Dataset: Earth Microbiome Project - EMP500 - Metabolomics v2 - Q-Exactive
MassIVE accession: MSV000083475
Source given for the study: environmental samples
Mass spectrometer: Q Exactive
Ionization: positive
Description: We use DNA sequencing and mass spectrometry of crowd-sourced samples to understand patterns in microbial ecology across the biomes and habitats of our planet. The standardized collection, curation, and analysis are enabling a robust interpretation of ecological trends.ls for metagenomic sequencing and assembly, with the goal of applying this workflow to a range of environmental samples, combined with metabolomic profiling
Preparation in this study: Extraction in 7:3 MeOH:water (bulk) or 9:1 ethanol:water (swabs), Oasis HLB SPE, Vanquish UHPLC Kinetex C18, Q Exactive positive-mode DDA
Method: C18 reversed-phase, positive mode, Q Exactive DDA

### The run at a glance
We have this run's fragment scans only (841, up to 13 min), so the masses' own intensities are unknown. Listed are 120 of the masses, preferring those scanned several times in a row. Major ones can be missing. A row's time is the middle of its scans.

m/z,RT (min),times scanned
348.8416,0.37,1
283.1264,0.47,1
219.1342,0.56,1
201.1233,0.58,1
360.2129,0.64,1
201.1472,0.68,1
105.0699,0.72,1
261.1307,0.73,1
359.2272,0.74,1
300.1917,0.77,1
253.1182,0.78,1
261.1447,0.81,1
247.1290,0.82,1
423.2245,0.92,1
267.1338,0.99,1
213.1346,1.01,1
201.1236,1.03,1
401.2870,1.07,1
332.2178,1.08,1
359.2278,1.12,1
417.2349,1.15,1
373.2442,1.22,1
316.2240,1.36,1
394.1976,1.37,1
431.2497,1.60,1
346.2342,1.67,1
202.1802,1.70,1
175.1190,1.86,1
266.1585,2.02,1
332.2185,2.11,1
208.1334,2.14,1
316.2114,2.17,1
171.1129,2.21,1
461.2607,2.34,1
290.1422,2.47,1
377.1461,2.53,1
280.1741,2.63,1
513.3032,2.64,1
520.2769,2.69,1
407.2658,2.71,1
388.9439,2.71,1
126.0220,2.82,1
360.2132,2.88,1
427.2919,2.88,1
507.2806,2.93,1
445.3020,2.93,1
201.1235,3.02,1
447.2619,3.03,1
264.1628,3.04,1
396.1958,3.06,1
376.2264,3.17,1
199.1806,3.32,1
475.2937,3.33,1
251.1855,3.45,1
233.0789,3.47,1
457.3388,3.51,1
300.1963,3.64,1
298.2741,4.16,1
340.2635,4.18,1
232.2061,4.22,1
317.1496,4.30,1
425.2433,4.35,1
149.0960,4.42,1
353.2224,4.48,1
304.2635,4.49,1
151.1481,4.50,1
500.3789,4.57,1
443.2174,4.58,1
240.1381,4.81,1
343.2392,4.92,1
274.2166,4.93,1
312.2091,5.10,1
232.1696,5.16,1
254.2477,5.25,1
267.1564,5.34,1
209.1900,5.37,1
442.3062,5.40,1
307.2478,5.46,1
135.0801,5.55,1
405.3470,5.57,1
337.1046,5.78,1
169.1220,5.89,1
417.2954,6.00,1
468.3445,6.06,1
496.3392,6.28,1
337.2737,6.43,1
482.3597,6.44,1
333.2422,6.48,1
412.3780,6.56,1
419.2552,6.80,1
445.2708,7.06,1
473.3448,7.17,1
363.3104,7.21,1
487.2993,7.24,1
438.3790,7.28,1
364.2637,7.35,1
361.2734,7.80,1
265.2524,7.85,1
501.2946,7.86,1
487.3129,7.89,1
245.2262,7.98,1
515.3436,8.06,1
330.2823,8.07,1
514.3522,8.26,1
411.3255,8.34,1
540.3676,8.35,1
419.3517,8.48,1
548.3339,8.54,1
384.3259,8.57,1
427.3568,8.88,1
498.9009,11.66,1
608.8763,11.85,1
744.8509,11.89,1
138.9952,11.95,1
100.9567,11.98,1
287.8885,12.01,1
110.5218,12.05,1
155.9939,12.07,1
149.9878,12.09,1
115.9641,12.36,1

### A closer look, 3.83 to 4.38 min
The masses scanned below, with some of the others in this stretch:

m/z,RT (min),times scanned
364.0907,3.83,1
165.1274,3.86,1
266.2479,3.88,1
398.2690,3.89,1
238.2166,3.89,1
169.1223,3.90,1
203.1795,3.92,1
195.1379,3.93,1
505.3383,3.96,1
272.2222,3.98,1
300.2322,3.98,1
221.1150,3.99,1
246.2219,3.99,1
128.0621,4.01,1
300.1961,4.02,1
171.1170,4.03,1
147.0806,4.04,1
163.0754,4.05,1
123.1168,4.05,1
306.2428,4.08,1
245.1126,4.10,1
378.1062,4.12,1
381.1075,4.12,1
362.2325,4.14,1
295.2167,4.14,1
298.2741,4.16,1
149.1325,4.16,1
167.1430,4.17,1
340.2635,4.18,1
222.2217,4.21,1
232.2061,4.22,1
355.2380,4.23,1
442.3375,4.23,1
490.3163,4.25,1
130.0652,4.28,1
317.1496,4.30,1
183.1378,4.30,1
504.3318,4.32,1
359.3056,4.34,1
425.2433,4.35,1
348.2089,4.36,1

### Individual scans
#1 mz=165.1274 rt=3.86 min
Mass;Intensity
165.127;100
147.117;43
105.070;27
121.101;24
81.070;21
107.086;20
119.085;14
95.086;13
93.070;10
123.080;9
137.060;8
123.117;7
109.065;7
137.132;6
Ion formula C11H17O+; adduct and structure open. Likely class: Organooxygen compounds.
Assigned peaks: 165.127 C11H17O+ (precursor) | 147.117 C11H15+ loss of H2O | 137.132 C10H17+ loss of CO | 123.117 C9H15+ loss of C2H2O | 123.080 C8H11O+ loss of C3H6 | 121.101 C9H13+ loss of C2H4O | 119.085 C9H11+ loss of C2H6O | 109.065 C7H9O+ loss of C4H8 | 107.086 C8H11+ loss of C3H6O | 105.070 C8H9+ loss of C3H8O | 95.086 C7H11+ loss of C4H6O | 93.070 C7H9+ loss of C4H8O | 81.070 C6H9+ loss of C5H8O

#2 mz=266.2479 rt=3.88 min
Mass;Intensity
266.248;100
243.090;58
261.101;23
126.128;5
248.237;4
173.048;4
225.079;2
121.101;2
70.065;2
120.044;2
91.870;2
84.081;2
Tentative composition C17H32NO+.

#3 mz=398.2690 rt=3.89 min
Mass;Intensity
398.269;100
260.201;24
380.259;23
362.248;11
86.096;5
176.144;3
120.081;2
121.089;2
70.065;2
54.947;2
Ion formula C25H36NO3+; adduct and structure open.
Assigned peaks: 398.269 C25H36NO3+ (precursor) | 380.259 C25H34NO2+ loss of H2O | 362.248 C25H32NO+ loss of 2 H2O | 260.201 C17H26NO+ | 176.144 C12H18N+ | 120.081 C8H10N+ | 86.096 C5H12N+ | 70.065 C4H8N+

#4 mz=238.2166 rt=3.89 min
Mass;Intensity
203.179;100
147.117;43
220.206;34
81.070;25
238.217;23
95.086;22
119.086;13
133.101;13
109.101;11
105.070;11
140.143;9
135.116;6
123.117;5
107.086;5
Ion formula C15H28NO+; adduct and structure open. Likely class: Prenol lipids.
Assigned peaks: 238.217 C15H28NO+ (precursor) | 220.206 C15H26N+ loss of H2O | 203.179 C15H23+ loss of H2O + NH3 | 140.143 C9H18N+ loss of C6H10O | 135.116 C10H15+ | 123.117 C9H15+ | 119.086 C9H11+ | 109.101 C8H13+ | 107.086 C8H11+ | 105.070 C8H9+ | 95.086 C7H11+ | 81.070 C6H9+

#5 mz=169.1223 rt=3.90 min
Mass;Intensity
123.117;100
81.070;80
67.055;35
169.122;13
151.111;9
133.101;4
Ion formula C10H17O2+; adduct and structure open.
Assigned peaks: 169.122 C10H17O2+ (precursor) | 151.111 C10H15O+ loss of H2O | 133.101 C10H13+ loss of 2 H2O | 123.117 C9H15+ loss of CH2O2 | 81.070 C6H9+ loss of C4H8O2 | 67.055 C5H7+

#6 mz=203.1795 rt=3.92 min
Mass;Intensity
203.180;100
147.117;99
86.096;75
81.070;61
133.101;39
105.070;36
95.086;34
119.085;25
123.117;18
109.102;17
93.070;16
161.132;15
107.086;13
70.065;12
Mass differences fit C3H6 to 161.132, C4H8 to 147.117. Low-mass fragments fit 161.132 C12H17+, 147.117 C11H15+, 133.101 C10H13+, 123.117 C9H15+, 119.085 C9H11+, 109.102 C8H13+, 107.086 C8H11+, 105.070 C8H9+, 95.086 C7H11+, 93.070 C7H9+, 81.070 C6H9+. Formula: undetermined. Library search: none.

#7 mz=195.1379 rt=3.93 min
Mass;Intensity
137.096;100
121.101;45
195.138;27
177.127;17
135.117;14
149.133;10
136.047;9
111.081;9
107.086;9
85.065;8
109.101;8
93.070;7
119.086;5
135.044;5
Ion formula C12H19O2+; adduct and structure open.
Assigned peaks: 195.138 C12H19O2+ (precursor) | 177.127 C12H17O+ loss of H2O | 149.133 C11H17+ loss of CH2O2 | 137.096 C9H13O+ loss of C3H6O | 135.117 C10H15+ loss of C2H4O2 | 121.101 C9H13+ loss of C3H6O2 | 119.086 C9H11+ loss of C3H8O2 | 111.081 C7H11O+ loss of C5H8O | 109.101 C8H13+ loss of C4H6O2 | 107.086 C8H11+ loss of C4H8O2 | 93.070 C7H9+ | 85.065 C5H9O+

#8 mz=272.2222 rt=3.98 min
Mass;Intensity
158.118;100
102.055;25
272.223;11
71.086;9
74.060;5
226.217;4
Likely formula C15H29NO3 ([M+H]+, ion C15H30NO3+). Likely class: Carboxylic acids and derivatives.
Assigned peaks: 272.223 C15H30NO3+ (precursor) | 158.118 C8H16NO2+ | 102.055 C4H8NO2+ | 74.060 C3H8NO+ | 71.086 C5H11+

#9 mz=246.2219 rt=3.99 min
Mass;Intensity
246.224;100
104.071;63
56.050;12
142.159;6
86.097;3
Low-mass fragments fit 142.159 C9H20N+, 86.097 C5H12N+, 56.050 C3H6N+. Formula: undetermined. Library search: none.

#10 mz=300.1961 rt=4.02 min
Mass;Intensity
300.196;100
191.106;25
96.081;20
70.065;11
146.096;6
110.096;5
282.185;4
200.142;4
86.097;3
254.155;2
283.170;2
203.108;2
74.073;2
Ion formula C19H26NO2+; adduct and structure open.
Assigned peaks: 300.196 C19H26NO2+ (precursor) | 283.170 C19H23O2+ loss of NH3 | 282.185 C19H24NO+ loss of H2O | 203.108 C13H15O2+ loss of C6H11N | 191.106 C12H15O2+ | 146.096 C10H12N+ | 110.096 C7H12N+ | 96.081 C6H10N+ | 86.097 C5H12N+ | 70.065 C4H8N+

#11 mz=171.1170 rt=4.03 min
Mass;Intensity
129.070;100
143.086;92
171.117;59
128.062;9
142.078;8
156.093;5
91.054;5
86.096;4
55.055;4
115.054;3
Ion formula C13H15+; adduct and structure open.
Assigned peaks: 171.117 C13H15+ (precursor) | 143.086 C11H11+ loss of C2H4 | 129.070 C10H9+ loss of C3H6 | 91.054 C7H7+ loss of C6H8 | 55.055 C4H7+

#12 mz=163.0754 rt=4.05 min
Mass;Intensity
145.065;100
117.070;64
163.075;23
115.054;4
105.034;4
Likely formula C10H10O2 ([M+H]+, ion C10H11O2+).
Assigned peaks: 163.075 C10H11O2+ (precursor) | 145.065 C10H9O+ loss of H2O | 117.070 C9H9+ loss of CH2O2 | 115.054 C9H7+ loss of CH4O2 | 105.034 C7H5O+ loss of C3H6O

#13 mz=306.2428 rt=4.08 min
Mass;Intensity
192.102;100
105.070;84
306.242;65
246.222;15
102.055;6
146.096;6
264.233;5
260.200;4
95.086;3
Tentative composition C19H32NO2+.
Assigned peaks: 306.242 C19H32NO2+ (precursor) | 264.233 C17H30NO+ loss of C2H2O | 246.222 C17H28N+ loss of C2H4O2 | 192.102 C11H14NO2+ | 146.096 C10H12N+ | 105.070 C8H9+ | 102.055 C4H8NO2+

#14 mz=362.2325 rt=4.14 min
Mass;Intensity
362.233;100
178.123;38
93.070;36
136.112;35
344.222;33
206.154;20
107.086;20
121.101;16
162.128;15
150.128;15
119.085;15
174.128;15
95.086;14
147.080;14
Likely formula C21H31NO4 ([M+H]+, ion C21H32NO4+).
Assigned peaks: 362.233 C21H32NO4+ (precursor) | 344.222 C21H30NO3+ loss of H2O | 206.154 C13H20NO+ | 178.123 C11H16NO+ | 174.128 C12H16N+ | 162.128 C11H16N+ | 150.128 C10H16N+ | 147.080 C10H11O+ | 136.112 C9H14N+ | 121.101 C9H13+ | 119.085 C9H11+ | 107.086 C8H11+ | 95.086 C7H11+ | 93.070 C7H9+

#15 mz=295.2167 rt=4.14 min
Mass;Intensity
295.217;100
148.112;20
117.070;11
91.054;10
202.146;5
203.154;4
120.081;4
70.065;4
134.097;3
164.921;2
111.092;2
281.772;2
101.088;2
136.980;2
Ion formula C20H27N2+; adduct and structure open.
Assigned peaks: 295.217 C20H27N2+ (precursor) | 203.154 C13H19N2+ loss of C7H8 | 202.146 C13H18N2+• | 148.112 C10H14N+ | 134.097 C9H12N+ | 120.081 C8H10N+ | 117.070 C9H9+ | 111.092 C6H11N2+ | 91.054 C7H7+ | 70.065 C4H8N+

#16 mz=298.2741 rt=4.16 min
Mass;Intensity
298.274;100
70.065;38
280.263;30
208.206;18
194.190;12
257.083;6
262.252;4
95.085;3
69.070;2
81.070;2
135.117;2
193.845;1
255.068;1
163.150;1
Likely formula C18H35NO2 ([M+H]+, ion C18H36NO2+).
Assigned peaks: 298.274 C18H36NO2+ (precursor) | 280.263 C18H34NO+ loss of H2O | 262.252 C18H32N+ loss of 2 H2O | 208.206 C14H26N+ loss of C4H10O2 | 194.190 C13H24N+ | 135.117 C10H15+ | 95.085 C7H11+ | 81.070 C6H9+ | 70.065 C4H8N+ | 69.070 C5H9+
Chance of each structure for C18H35NO2 [M+H]+: CC(=O)C(C)CCCCCCCCC1CCC(O)C(C)N1 (15%) | Lepadin D, CCCC(O)CCCCC1CCCC2NC(C)C(O)CC12 (11%) | CCC(=O)CCCCCCCCCC1CCC(O)C(C)N1 (3%) | other (71%)

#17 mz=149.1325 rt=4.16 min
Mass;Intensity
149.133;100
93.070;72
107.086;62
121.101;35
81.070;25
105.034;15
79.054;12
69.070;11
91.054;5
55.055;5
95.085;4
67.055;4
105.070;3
Ion formula C11H17+; adduct and structure open.
Assigned peaks: 149.133 C11H17+ (precursor) | 121.101 C9H13+ loss of C2H4 | 107.086 C8H11+ loss of C3H6 | 95.085 C7H11+ loss of C4H6 | 93.070 C7H9+ loss of C4H8 | 91.054 C7H7+ loss of C4H10 | 81.070 C6H9+ loss of C5H8 | 79.054 C6H7+ loss of C5H10 | 69.070 C5H9+ loss of C6H8 | 67.055 C5H7+ loss of C6H10 | 55.055 C4H7+ loss of C7H10

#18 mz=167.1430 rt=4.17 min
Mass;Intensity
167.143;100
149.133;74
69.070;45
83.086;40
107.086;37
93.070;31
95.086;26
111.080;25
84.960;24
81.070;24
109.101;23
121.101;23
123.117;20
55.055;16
Ion formula C11H19O+; adduct and structure open.
Assigned peaks: 167.143 C11H19O+ (precursor) | 149.133 C11H17+ loss of H2O | 123.117 C9H15+ loss of C2H4O | 121.101 C9H13+ loss of C2H6O | 111.080 C7H11O+ loss of C4H8 | 109.101 C8H13+ loss of C3H6O | 107.086 C8H11+ loss of C3H8O | 95.086 C7H11+ loss of C4H8O | 93.070 C7H9+ loss of C4H10O | 83.086 C6H11+ loss of C5H8O | 81.070 C6H9+ loss of C5H10O | 69.070 C5H9+ loss of C6H10O | 55.055 C4H7+

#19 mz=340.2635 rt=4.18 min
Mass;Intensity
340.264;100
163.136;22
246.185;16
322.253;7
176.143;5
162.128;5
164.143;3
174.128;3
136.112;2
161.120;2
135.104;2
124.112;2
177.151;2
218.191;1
Likely formula C23H33NO ([M+H]+, ion C23H34NO+).
Assigned peaks: 340.264 C23H34NO+ (precursor) | 322.253 C23H32N+ loss of H2O | 246.185 C16H24NO+ loss of C7H10 | 218.191 C15H24N+ | 176.143 C12H18N+ | 174.128 C12H16N+ | 164.143 C11H18N+ | 163.136 C11H17N+• | 162.128 C11H16N+ | 161.120 C11H15N+• | 136.112 C9H14N+ | 124.112 C8H14N+

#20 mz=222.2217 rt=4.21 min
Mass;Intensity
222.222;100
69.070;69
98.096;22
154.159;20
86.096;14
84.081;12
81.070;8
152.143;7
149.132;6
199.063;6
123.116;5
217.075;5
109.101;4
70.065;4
Likely formula C15H27N ([M+H]+, ion C15H28N+). Likely class: Organonitrogen compounds.
Assigned peaks: 222.222 C15H28N+ (precursor) | 154.159 C10H20N+ loss of C5H8 | 152.143 C10H18N+ loss of C5H10 | 149.132 C11H17+ loss of C4H11N | 123.116 C9H15+ loss of C6H13N | 109.101 C8H13+ | 98.096 C6H12N+ | 86.096 C5H12N+ | 84.081 C5H10N+ | 81.070 C6H9+ | 70.065 C4H8N+ | 69.070 C5H9+
Chance of each structure for C15H27N [M+H]+: 3-methyl-N,N-bis(3-methylbut-2-enyl)but-2-en-1-amine, CC(C)=CCN(CC=C(C)C)CC=C(C)C (34%) | other (66%)

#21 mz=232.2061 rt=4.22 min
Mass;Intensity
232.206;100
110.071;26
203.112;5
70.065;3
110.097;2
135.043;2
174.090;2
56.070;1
Ion formula C16H26N+; adduct and structure open. Another ion of the same compound would help confirm this.

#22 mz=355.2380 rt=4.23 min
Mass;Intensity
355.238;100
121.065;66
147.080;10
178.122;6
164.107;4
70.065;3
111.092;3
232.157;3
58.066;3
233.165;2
Likely formula C22H30N2O2 ([M+H]+, ion C22H31N2O2+).
Assigned peaks: 355.238 C22H31N2O2+ (precursor) | 178.122 C11H16NO+ | 164.107 C10H14NO+ | 147.080 C10H11O+ | 121.065 C8H9O+ | 111.092 C6H11N2+ | 70.065 C4H8N+ | 58.066 C3H8N+

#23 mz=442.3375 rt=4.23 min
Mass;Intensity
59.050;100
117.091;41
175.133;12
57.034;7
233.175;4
[M+NH4]+ of C21H44O8, probably PPG (7), CC(O)COC(C)COC(C)COC(C)COC(C)COC(C)COC(C)CO. Likely class: Organooxygen compounds.
Assigned peaks: 233.175 C12H25O4+ | 175.133 C9H19O3+ | 117.091 C6H13O2+ | 59.050 C3H7O+ | 57.034 C3H5O+
Chance of each structure for C21H44O8 [M+NH4]+: PPG (7), CC(O)COC(C)COC(C)COC(C)COC(C)COC(C)COC(C)CO (86%) | CC(O)COCC(C)OCC(C)OCC(C)OCC(C)OCC(C)OCC(C)O (3%) | other (11%)

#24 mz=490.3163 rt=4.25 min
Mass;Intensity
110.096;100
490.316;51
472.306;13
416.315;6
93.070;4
Ion formula C28H44NO6+; adduct and structure open.
Assigned peaks: 490.316 C28H44NO6+ (precursor) | 472.306 C28H42NO5+ loss of H2O | 416.315 C26H42NO3+ loss of C2H2O3 | 110.096 C7H12N+

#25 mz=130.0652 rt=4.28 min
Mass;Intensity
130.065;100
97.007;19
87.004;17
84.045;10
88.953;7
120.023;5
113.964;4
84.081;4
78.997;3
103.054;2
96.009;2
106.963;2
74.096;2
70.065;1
Tentative composition C9H8N+. This spectrum alone may not be enough to confirm it.

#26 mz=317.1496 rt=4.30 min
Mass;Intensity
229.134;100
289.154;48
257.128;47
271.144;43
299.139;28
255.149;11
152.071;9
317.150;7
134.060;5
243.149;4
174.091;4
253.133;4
Likely formula C17H20N2O4 ([M+H]+, ion C17H21N2O4+). Likely class: Tetrapyrroles and derivatives.
Assigned peaks: 317.150 C17H21N2O4+ (precursor) | 299.139 C17H19N2O3+ loss of H2O | 289.154 C16H21N2O3+ loss of CO | 271.144 C16H19N2O2+ loss of CH2O2 | 257.128 C15H17N2O2+ loss of C2H4O2 | 255.149 C16H19N2O+ loss of CH2O3 | 243.149 C15H19N2O+ loss of C2H2O3 | 229.134 C14H17N2O+ loss of C3H4O3 | 152.071 C8H10NO2+ | 134.060 C8H8NO+
Chance of each structure for C17H20N2O4 [M+H]+: CCC1=C(C)C(=O)NC1=Cc1[nH]c(C=O)c(CCC(=O)O)c1C (in silico) (11%) | CCC1=C(C)C(=Cc2[nH]c(C=O)c(CCC(=O)O)c2C)NC1=O (in silico) (5%) | other (84%)

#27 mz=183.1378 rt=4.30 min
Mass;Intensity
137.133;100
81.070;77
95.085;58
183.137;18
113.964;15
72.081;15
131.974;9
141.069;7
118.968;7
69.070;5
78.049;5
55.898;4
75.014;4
Likely formula C11H18O2 ([M+H]+, ion C11H19O2+).
Assigned peaks: 183.137 C11H19O2+ (precursor) | 137.133 C10H17+ loss of CH2O2 | 95.085 C7H11+ loss of C4H8O2 | 81.070 C6H9+ | 69.070 C5H9+

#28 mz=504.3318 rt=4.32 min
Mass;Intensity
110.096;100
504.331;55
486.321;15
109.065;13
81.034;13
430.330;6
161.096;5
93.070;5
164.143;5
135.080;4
Ion formula C29H46NO6+; adduct and structure open.
Assigned peaks: 504.331 C29H46NO6+ (precursor) | 486.321 C29H44NO5+ loss of H2O | 430.330 C27H44NO3+ loss of C2H2O3 | 164.143 C11H18N+ | 161.096 C11H13O+ | 135.080 C9H11O+ | 110.096 C7H12N+ | 109.065 C7H9O+ | 93.070 C7H9+ | 81.034 C5H5O+

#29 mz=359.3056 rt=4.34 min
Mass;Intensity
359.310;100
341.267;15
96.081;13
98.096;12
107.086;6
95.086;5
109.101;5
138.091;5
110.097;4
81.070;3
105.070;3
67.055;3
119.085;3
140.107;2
Low-mass fragments fit 110.097 C7H12N+, 109.101 C8H13+, 107.086 C8H11+, 105.070 C8H9+, 98.096 C6H12N+, 96.081 C6H10N+, 95.086 C7H11+, 81.070 C6H9+, 67.055 C5H7+. Formula: undetermined. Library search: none.

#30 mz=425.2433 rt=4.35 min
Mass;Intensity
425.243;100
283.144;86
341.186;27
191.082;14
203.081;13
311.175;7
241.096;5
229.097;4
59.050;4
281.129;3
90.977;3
Likely formula C25H32N2O4 ([M+H]+, ion C25H33N2O4+).
Assigned peaks: 425.243 C25H33N2O4+ (precursor) | 341.186 C20H25N2O3+ loss of C5H8O | 311.175 C19H23N2O2+ | 283.144 C17H19N2O2+ | 241.096 C14H13N2O2+ | 229.097 C13H13N2O2+ | 203.081 C11H11N2O2+ | 191.082 C10H11N2O2+ | 59.050 C3H7O+

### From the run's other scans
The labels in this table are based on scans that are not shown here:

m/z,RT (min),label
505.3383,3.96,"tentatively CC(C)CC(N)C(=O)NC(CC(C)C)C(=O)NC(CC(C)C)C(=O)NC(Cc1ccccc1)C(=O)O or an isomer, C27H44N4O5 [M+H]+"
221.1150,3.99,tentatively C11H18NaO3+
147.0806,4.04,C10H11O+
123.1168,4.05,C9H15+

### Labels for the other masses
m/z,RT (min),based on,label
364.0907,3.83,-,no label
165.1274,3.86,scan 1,C11H17O+
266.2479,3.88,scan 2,tentatively C17H32NO+
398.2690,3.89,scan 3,C25H36NO3+
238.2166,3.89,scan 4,C15H28NO+
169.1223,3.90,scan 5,C10H17O2+
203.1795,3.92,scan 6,no label
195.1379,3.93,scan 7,C12H19O2+
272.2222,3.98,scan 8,probably C15H29NO3 [M+H]+
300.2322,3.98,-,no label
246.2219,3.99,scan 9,no label
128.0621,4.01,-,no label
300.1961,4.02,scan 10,C19H26NO2+
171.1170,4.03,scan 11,C13H15+
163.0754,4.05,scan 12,probably C10H10O2 [M+H]+
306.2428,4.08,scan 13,tentatively C19H32NO2+
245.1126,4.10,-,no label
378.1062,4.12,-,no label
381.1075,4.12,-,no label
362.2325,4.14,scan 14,probably C21H31NO4 [M+H]+
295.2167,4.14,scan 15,C20H27N2+
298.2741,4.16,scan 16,probably C18H35NO2 [M+H]+
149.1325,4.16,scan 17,C11H17+
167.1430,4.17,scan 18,C11H19O+
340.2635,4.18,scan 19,probably C23H33NO [M+H]+
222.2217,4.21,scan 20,probably C15H27N [M+H]+
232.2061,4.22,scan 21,probably C16H26N+
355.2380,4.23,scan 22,probably C22H30N2O2 [M+H]+
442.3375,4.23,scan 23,"likely PPG (7), C21H44O8 [M+NH4]+, usually a lab contaminant"
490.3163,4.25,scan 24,C28H44NO6+
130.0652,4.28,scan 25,tentatively C9H8N+
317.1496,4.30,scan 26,probably C17H20N2O4 [M+H]+
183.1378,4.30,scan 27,probably C11H18O2 [M+H]+
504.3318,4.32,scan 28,C29H46NO6+
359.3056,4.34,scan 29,no label
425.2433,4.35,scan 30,probably C25H32N2O4 [M+H]+
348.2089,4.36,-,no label